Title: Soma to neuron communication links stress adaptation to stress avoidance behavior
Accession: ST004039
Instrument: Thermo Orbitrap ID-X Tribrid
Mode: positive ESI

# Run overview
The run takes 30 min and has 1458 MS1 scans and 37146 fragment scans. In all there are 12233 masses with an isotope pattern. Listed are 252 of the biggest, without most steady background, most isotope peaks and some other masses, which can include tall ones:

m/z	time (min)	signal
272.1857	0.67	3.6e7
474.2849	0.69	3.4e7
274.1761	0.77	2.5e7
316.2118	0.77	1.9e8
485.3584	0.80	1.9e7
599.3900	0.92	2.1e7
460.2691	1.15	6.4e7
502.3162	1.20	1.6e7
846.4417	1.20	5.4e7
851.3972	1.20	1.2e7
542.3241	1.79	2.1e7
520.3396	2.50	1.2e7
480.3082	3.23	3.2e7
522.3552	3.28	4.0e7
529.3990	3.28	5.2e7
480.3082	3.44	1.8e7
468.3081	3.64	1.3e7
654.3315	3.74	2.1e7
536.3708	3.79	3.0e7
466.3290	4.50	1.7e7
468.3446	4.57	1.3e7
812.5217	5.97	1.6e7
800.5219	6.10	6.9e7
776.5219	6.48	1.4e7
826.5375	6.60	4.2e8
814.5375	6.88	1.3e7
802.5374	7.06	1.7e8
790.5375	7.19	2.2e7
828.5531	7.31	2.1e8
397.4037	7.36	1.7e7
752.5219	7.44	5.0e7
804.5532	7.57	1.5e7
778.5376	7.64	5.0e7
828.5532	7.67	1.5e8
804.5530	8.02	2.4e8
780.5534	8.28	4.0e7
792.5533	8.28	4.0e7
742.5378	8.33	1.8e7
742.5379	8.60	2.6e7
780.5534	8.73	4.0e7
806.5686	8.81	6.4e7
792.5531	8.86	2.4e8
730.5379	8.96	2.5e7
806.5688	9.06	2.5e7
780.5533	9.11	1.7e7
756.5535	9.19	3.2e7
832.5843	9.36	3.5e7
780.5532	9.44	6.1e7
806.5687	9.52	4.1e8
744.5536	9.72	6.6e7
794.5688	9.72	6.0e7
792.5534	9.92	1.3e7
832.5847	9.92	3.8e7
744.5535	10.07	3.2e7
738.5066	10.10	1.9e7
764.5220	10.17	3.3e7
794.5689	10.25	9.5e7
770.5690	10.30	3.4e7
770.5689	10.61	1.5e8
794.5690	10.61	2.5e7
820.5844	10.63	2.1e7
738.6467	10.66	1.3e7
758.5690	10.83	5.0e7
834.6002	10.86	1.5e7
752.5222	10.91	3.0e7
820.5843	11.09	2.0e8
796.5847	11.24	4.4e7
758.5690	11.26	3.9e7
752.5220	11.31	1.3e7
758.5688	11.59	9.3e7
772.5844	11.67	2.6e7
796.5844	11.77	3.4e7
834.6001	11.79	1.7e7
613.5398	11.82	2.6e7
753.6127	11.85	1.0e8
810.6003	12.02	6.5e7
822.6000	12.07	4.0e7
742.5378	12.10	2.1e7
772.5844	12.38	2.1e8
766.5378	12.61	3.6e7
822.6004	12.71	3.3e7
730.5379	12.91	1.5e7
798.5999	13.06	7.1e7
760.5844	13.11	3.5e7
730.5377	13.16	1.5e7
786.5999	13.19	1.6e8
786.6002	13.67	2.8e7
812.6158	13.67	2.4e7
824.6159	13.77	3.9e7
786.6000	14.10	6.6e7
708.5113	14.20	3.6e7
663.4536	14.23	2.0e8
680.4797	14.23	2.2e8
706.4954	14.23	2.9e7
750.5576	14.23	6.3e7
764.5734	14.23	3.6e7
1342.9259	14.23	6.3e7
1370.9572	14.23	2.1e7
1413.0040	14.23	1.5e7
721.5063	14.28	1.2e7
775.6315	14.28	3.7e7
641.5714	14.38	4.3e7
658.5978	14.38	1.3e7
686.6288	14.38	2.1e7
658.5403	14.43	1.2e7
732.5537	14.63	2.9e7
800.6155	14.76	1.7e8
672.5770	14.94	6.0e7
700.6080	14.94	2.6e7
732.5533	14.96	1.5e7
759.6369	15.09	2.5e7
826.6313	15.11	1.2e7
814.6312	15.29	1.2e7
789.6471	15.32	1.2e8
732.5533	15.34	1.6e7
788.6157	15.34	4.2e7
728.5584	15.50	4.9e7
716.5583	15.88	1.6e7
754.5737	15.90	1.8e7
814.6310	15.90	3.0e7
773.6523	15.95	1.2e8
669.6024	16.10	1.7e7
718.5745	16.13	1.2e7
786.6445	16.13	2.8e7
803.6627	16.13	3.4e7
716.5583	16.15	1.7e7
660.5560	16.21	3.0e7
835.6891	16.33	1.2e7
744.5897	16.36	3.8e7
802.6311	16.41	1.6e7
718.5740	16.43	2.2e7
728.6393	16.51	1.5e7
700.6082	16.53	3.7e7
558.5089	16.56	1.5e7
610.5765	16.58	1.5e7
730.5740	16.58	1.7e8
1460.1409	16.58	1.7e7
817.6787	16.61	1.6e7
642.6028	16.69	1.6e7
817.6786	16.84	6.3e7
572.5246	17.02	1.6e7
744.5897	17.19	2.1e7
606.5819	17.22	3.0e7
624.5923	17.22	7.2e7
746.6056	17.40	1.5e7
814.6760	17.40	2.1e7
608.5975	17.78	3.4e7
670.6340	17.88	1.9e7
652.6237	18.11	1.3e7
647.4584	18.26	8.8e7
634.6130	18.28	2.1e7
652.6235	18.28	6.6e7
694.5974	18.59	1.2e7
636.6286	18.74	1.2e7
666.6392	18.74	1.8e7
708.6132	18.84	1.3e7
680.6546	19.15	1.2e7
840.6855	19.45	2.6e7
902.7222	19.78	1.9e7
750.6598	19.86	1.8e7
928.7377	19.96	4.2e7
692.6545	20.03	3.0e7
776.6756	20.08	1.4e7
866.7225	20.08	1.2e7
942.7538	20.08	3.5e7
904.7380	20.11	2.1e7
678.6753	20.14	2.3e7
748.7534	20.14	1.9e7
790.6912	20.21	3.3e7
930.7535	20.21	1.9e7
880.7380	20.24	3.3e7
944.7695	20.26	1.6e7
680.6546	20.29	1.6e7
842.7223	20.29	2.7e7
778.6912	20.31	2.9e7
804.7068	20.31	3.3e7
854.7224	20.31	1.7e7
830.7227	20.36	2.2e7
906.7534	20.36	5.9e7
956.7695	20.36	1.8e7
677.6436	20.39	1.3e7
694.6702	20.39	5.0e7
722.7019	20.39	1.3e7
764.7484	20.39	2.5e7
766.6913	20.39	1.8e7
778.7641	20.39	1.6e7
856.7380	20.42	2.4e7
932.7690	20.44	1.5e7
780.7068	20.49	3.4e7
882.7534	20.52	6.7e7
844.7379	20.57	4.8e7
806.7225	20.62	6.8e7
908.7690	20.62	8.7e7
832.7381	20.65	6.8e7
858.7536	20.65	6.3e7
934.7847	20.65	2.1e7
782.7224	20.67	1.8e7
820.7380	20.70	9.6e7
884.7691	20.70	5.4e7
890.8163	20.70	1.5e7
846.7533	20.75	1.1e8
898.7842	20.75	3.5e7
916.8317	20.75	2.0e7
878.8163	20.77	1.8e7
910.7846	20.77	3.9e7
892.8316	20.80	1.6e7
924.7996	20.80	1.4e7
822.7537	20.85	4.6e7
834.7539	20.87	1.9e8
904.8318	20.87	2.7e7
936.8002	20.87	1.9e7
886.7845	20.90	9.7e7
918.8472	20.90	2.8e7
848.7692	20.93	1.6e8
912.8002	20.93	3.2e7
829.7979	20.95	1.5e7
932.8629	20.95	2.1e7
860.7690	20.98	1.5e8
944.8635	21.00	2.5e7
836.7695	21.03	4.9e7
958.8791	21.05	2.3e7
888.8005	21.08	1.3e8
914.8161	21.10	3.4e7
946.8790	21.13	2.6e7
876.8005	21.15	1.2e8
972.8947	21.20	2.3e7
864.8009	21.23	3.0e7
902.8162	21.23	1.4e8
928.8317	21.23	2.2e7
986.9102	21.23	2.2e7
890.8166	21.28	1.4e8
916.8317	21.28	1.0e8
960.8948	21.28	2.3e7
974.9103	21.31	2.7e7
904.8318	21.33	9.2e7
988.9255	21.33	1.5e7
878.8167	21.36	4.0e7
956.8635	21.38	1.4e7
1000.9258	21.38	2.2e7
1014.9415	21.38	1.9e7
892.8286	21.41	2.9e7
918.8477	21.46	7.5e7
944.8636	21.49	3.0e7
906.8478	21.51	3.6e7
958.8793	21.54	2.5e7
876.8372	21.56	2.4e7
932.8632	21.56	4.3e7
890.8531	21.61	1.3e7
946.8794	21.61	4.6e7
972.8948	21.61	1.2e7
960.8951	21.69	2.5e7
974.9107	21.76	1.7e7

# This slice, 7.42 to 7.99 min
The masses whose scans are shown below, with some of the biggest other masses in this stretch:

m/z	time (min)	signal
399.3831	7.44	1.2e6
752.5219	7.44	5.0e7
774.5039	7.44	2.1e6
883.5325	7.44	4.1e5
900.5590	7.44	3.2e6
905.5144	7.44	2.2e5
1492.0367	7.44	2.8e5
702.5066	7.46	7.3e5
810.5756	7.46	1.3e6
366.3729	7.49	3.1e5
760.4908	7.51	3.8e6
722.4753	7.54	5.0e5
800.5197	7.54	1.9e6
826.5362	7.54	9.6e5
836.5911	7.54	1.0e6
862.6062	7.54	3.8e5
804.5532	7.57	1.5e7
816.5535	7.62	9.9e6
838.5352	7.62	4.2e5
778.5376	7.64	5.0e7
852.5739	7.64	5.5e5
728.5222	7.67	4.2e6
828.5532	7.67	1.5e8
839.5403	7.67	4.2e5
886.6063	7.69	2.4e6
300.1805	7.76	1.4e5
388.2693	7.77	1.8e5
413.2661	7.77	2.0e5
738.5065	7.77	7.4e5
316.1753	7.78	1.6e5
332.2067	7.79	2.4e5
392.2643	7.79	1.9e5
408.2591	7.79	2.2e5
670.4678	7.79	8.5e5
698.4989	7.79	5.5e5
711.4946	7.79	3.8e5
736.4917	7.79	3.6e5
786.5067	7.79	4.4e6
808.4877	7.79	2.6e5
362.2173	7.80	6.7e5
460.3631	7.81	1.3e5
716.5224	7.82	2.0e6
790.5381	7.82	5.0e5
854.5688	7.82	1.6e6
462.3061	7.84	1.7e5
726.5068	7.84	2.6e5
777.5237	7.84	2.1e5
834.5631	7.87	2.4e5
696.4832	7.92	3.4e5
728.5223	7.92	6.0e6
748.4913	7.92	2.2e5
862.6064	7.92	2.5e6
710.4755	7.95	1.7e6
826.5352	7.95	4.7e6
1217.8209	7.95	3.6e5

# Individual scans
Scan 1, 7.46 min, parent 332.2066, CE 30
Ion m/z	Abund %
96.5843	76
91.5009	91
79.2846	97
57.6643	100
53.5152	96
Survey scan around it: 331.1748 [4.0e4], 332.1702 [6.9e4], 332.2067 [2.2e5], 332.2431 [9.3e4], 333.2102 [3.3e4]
Best ion formula, uncertain: C16H30NO6+. This scan alone may not settle the call. Much of the strong signal is not assigned to this ion.

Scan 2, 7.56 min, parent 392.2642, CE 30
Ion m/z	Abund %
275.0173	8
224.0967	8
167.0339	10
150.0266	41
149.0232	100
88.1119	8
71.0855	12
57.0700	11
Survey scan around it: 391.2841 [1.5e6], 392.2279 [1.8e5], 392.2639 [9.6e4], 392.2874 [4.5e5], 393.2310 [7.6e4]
By mass alone: 88.1119 C5H14N+, 71.0855 C5H11+, 57.0700 C4H9+. The spectrum may be mixed.

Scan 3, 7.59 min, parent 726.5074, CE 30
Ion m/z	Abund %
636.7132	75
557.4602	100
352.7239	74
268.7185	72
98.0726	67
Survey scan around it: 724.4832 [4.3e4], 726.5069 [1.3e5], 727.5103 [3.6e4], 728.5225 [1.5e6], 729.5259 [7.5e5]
Best ion formula, uncertain: C40H73NO8P+. This scan alone may not settle the call. Much of the strong signal is not assigned to this ion.

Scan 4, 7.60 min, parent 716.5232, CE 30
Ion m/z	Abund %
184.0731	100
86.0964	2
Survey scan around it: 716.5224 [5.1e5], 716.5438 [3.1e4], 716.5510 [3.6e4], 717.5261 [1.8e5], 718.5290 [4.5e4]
Likely formula C39H74NO8P ([M+H]+, ion C39H75NO8P+). Estimated probability 0.72. Likely class: Glycerophospholipids.
Fragment ions: 184.0731 C5H15NO4P+

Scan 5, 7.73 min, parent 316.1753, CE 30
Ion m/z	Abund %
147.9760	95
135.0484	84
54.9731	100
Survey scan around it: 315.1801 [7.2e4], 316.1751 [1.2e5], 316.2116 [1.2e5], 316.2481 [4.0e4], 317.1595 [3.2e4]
Best ion formula, uncertain: C15H26NO6+. This scan alone may not settle the call. Much of the strong signal is not assigned to this ion. The spectrum may be mixed.

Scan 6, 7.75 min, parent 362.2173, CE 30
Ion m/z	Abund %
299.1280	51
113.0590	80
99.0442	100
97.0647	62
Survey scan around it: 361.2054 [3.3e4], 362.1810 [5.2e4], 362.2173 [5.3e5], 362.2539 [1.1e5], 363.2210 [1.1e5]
Best ion formula, uncertain: C17H32NO7+. Estimated probability 0.81.
Fragment ions: 113.0590 C6H9O2+ | 99.0442 C5H7O2+ | 97.0647 C6H9O+
Possible structures for C17H28O7 [M+NH4]+ (probability): [6-oxo-6-(2-prop-2-enoyloxyethoxy)hexyl] 6-hydroxyhexanoate, C=CC(=O)OCCOC(=O)CCCCCOC(=O)CCCCCO, p=0.26 | not listed, p=0.74

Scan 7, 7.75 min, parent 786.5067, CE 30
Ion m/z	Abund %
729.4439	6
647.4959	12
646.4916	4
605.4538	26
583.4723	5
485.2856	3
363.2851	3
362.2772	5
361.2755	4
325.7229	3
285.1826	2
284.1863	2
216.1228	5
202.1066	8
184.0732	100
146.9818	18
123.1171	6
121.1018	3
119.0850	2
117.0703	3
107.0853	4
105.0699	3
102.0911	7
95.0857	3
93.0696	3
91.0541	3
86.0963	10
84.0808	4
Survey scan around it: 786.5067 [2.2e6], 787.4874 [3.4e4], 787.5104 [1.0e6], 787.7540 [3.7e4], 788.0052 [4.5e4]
Likely formula C45H72NO8P ([M+H]+, ion C45H73NO8P+). Estimated probability 0.93. Likely class: Glycerophospholipids. This scan alone may not settle the call.
Fragment ions: 583.4723 C38H63O4+ | 216.1228 C10H18NO4+ | 202.1066 C9H16NO4+ | 184.0732 C5H15NO4P+ | 123.1171 C9H15+ | 107.0853 C8H11+ | 102.0911 C5H12NO+ | 86.0963 C5H12N+ | 84.0808 C5H10N+

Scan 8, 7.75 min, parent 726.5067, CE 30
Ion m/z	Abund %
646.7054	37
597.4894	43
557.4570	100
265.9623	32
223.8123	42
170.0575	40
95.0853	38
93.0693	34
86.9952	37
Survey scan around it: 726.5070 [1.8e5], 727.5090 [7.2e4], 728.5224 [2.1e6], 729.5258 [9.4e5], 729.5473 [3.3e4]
Best ion formula, uncertain: C40H73NO8P+. Estimated probability 0.65.
Fragment ions: 170.0575 C4H13NO4P+ | 95.0853 C7H11+ | 93.0693 C7H9+
Possible structures for C40H72NO8P [M+H]+ (probability): CCC=CCC=CCC=CCC=CCCCCC(=O)OC(COC(=O)CCCCCCCCCCCCCC)COP(=O)(O)OCCN(C)C, p=0.11 | not listed, p=0.89

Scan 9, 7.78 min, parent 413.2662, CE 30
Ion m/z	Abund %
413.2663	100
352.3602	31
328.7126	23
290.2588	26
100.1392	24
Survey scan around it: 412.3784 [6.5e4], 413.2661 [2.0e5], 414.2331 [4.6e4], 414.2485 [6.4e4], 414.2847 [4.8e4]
Ion formula C24H38NaO4+; adduct and structure open. This scan alone may not settle the call.

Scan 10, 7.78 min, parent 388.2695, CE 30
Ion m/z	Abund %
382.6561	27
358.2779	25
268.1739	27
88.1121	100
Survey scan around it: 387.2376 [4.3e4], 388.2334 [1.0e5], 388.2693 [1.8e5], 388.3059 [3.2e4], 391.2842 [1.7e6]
Best ion formula, uncertain: C20H38NO6+. This scan alone may not settle the call. Estimated probability 0.88. The spectrum may be mixed.
Fragment ions: 88.1121 C5H14N+

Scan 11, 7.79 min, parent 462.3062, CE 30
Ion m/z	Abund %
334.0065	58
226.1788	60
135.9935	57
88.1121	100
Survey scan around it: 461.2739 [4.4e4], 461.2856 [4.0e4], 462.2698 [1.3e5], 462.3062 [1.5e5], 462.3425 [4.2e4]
Best ion formula, uncertain: C23H44NO8+. Another ion of the same compound would help confirm this. Estimated probability 0.80. The spectrum may be mixed.
Fragment ions: 226.1788 C13H24NO2+ | 88.1121 C5H14N+

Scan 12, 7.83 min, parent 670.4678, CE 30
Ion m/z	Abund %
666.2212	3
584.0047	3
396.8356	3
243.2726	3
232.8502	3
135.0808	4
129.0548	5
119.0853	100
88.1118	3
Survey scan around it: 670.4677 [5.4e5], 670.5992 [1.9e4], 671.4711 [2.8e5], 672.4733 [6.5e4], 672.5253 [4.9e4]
Best ion formula, uncertain: C40H64NO7+. This scan alone may not settle the call. Estimated probability 0.75.
Fragment ions: 129.0548 C6H9O3+ | 119.0853 C9H11+

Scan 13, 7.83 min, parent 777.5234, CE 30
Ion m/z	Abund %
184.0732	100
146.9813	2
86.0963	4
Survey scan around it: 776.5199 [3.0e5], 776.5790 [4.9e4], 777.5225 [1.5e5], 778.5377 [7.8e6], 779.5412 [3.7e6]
Ion formula C42H76NNaO8P+; adduct and structure open. Estimated probability 0.91. Likely class: Glycerophospholipids. What was isolated is the M+1 isotope of that ion.

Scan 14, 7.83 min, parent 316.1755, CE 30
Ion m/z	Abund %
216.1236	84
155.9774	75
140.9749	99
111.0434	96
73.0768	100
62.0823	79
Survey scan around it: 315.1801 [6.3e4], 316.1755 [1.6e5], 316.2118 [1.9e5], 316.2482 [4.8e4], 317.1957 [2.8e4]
Ion formula C15H26NO6+; adduct and structure open. This scan alone may not settle the call. Much of the strong signal is not assigned to this ion. The spectrum may be mixed.

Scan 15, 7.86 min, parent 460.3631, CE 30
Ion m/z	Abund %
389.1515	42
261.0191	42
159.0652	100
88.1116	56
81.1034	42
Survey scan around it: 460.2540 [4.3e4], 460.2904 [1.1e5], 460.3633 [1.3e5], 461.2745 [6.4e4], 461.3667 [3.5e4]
Best ion formula, uncertain: C25H50NO6+. Estimated probability 0.85. The spectrum may be mixed.
Fragment ions: 159.0652 C7H11O4+

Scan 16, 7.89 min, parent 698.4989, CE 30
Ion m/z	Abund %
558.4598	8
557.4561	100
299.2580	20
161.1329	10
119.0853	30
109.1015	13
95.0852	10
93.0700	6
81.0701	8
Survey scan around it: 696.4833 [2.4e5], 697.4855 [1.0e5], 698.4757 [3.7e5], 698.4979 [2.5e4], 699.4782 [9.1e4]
Best ion formula, uncertain: C42H68NO7+. This scan alone may not settle the call. Estimated probability 0.71. The spectrum may be mixed.
Fragment ions: 557.4561 C36H61O4+ (C6H7NO3 lost) | 299.2580 C18H35O3+ | 161.1329 C12H17+ | 119.0853 C9H11+ | 109.1015 C8H13+ | 95.0852 C7H11+ | 93.0700 C7H9+ | 81.0701 C6H9+
Possible structures for C42H64O7 [M+NH4]+ (probability): CCCCCCCCCCCCCCCCCC(=O)OCC(O)C1OC(c2ccc(C)c(C)c2)OC2COC(c3ccc(C)c(C)c3)OC21, p=0.21 | not listed, p=0.79

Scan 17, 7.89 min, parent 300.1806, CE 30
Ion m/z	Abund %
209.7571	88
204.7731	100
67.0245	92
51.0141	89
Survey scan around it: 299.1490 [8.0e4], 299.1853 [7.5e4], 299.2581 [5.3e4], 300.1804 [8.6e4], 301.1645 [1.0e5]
Ion formula C15H26NO5+; adduct and structure open. Another ion of the same compound would help confirm this. Much of the strong signal is not assigned to this ion.

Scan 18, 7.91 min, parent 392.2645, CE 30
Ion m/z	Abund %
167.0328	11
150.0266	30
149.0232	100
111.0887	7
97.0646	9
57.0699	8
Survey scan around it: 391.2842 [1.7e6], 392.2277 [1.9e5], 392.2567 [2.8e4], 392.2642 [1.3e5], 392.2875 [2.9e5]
By mass alone: 97.0646 C6H9O+, 57.0699 C4H9+. The spectrum may be mixed.

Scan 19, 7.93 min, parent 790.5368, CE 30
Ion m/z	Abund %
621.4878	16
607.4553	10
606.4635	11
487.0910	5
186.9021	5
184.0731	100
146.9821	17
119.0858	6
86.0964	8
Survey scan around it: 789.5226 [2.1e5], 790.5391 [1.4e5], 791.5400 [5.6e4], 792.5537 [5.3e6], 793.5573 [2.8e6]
Ion formula C45H77NO8P+; adduct and structure open. Estimated probability 0.97. Likely class: Glycerophospholipids.
Fragment ions: 621.4878 C41H65O4+ (C4H12NO4P lost) | 606.4635 C36H65NO4P+ (C9H12O4 lost) | 184.0731 C5H15NO4P+ | 119.0858 C9H11+ | 86.0964 C5H12N+

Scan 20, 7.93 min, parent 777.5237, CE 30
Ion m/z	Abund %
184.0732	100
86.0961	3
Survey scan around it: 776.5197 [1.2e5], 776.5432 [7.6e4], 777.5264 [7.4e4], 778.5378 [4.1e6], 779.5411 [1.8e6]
Best ion formula, uncertain: C42H76NNaO8P+. Estimated probability 0.89. Likely class: Glycerophospholipids. What was isolated is the M+1 isotope of that ion.

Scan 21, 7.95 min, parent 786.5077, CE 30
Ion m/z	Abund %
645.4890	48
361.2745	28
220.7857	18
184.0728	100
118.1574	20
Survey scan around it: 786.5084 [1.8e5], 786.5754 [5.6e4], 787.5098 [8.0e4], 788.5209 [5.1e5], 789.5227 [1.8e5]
Ion formula C45H73NO8P+; adduct and structure open. This scan alone may not settle the call.

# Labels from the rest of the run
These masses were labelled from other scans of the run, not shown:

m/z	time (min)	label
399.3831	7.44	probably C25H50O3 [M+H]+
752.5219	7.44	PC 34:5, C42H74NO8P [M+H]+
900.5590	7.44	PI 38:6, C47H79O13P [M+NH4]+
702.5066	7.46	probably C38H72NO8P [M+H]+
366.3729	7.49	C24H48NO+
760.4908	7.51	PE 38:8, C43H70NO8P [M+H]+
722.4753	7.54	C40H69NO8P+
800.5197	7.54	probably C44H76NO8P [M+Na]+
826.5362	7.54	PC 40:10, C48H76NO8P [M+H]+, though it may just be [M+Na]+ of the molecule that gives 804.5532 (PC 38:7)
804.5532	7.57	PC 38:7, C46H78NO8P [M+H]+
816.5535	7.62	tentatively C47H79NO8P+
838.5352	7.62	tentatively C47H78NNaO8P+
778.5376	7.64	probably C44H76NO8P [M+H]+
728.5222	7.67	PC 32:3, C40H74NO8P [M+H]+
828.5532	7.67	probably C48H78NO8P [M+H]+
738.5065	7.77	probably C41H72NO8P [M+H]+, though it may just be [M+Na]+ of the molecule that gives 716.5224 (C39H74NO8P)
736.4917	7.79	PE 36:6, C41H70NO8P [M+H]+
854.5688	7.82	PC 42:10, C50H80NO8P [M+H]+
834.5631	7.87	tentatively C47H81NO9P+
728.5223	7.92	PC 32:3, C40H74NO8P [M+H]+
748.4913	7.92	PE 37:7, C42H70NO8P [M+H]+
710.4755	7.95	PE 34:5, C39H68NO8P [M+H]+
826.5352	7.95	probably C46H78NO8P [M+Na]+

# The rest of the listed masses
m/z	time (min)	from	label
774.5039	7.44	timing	probably [M+Na]+ of the molecule that gives 752.5219 (PC 34:5)
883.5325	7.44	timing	probably [M+H]+ of the molecule that gives 900.5590 (PI 38:6)
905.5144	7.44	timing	probably [M+Na]+ of the molecule that gives 900.5590 (PI 38:6)
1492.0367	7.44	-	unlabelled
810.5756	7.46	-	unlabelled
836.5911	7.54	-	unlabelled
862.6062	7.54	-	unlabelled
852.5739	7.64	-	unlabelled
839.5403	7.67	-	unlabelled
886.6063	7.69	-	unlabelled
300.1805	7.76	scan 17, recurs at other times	probably C15H26NO5+ (the spectrum may be mixed) (perhaps background, or a peak's tail)
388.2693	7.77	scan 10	tentatively C20H38NO6+ (the spectrum may be mixed)
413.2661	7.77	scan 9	probably C24H38NaO4+
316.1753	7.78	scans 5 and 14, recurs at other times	tentatively C15H26NO6+ (the spectrum may be mixed) (perhaps background, or a peak's tail)
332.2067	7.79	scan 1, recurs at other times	tentatively C16H30NO6+ (the spectrum may be mixed) (perhaps background, or a peak's tail)
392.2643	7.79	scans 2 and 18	unlabelled
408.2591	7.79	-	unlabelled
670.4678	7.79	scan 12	tentatively C40H64NO7+
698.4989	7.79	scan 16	tentatively C42H68NO7+ (the spectrum may be mixed)
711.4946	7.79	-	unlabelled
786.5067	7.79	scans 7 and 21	probably C45H72NO8P [M+H]+
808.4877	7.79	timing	probably [M+Na]+ of the molecule that gives 786.5067 (C45H72NO8P)
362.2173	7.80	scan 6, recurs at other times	tentatively C17H32NO7+ (perhaps background, or a peak's tail)
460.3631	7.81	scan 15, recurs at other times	tentatively C25H50NO6+ (the spectrum may be mixed) (perhaps background, or a peak's tail)
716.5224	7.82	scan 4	probably C39H74NO8P [M+H]+
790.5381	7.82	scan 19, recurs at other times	C45H77NO8P+ (perhaps background, or a peak's tail)
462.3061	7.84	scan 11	tentatively C23H44NO8+ (the spectrum may be mixed)
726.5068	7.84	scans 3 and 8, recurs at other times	tentatively C40H73NO8P+ (the spectrum may be mixed) (perhaps background, or a peak's tail)
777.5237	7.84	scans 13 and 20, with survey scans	probably an isotope peak of 776.5201
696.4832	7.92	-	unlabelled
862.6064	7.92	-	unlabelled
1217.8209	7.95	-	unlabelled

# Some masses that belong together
- At 7.44 min, 2 masses probably come from one molecule, PC 34:5 (C42H74NO8P): 752.5219 [M+H]+ and 774.5039 [M+Na]+.
- At 7.44 min, 3 masses probably come from one molecule, PI 38:6 (C47H79O13P): 900.5590 [M+NH4]+, 883.5325 [M+H]+ and 905.5144 [M+Na]+.
- At 7.79 min, 2 masses probably come from one molecule, C45H72NO8P: 786.5067 [M+H]+ and 808.4877 [M+Na]+.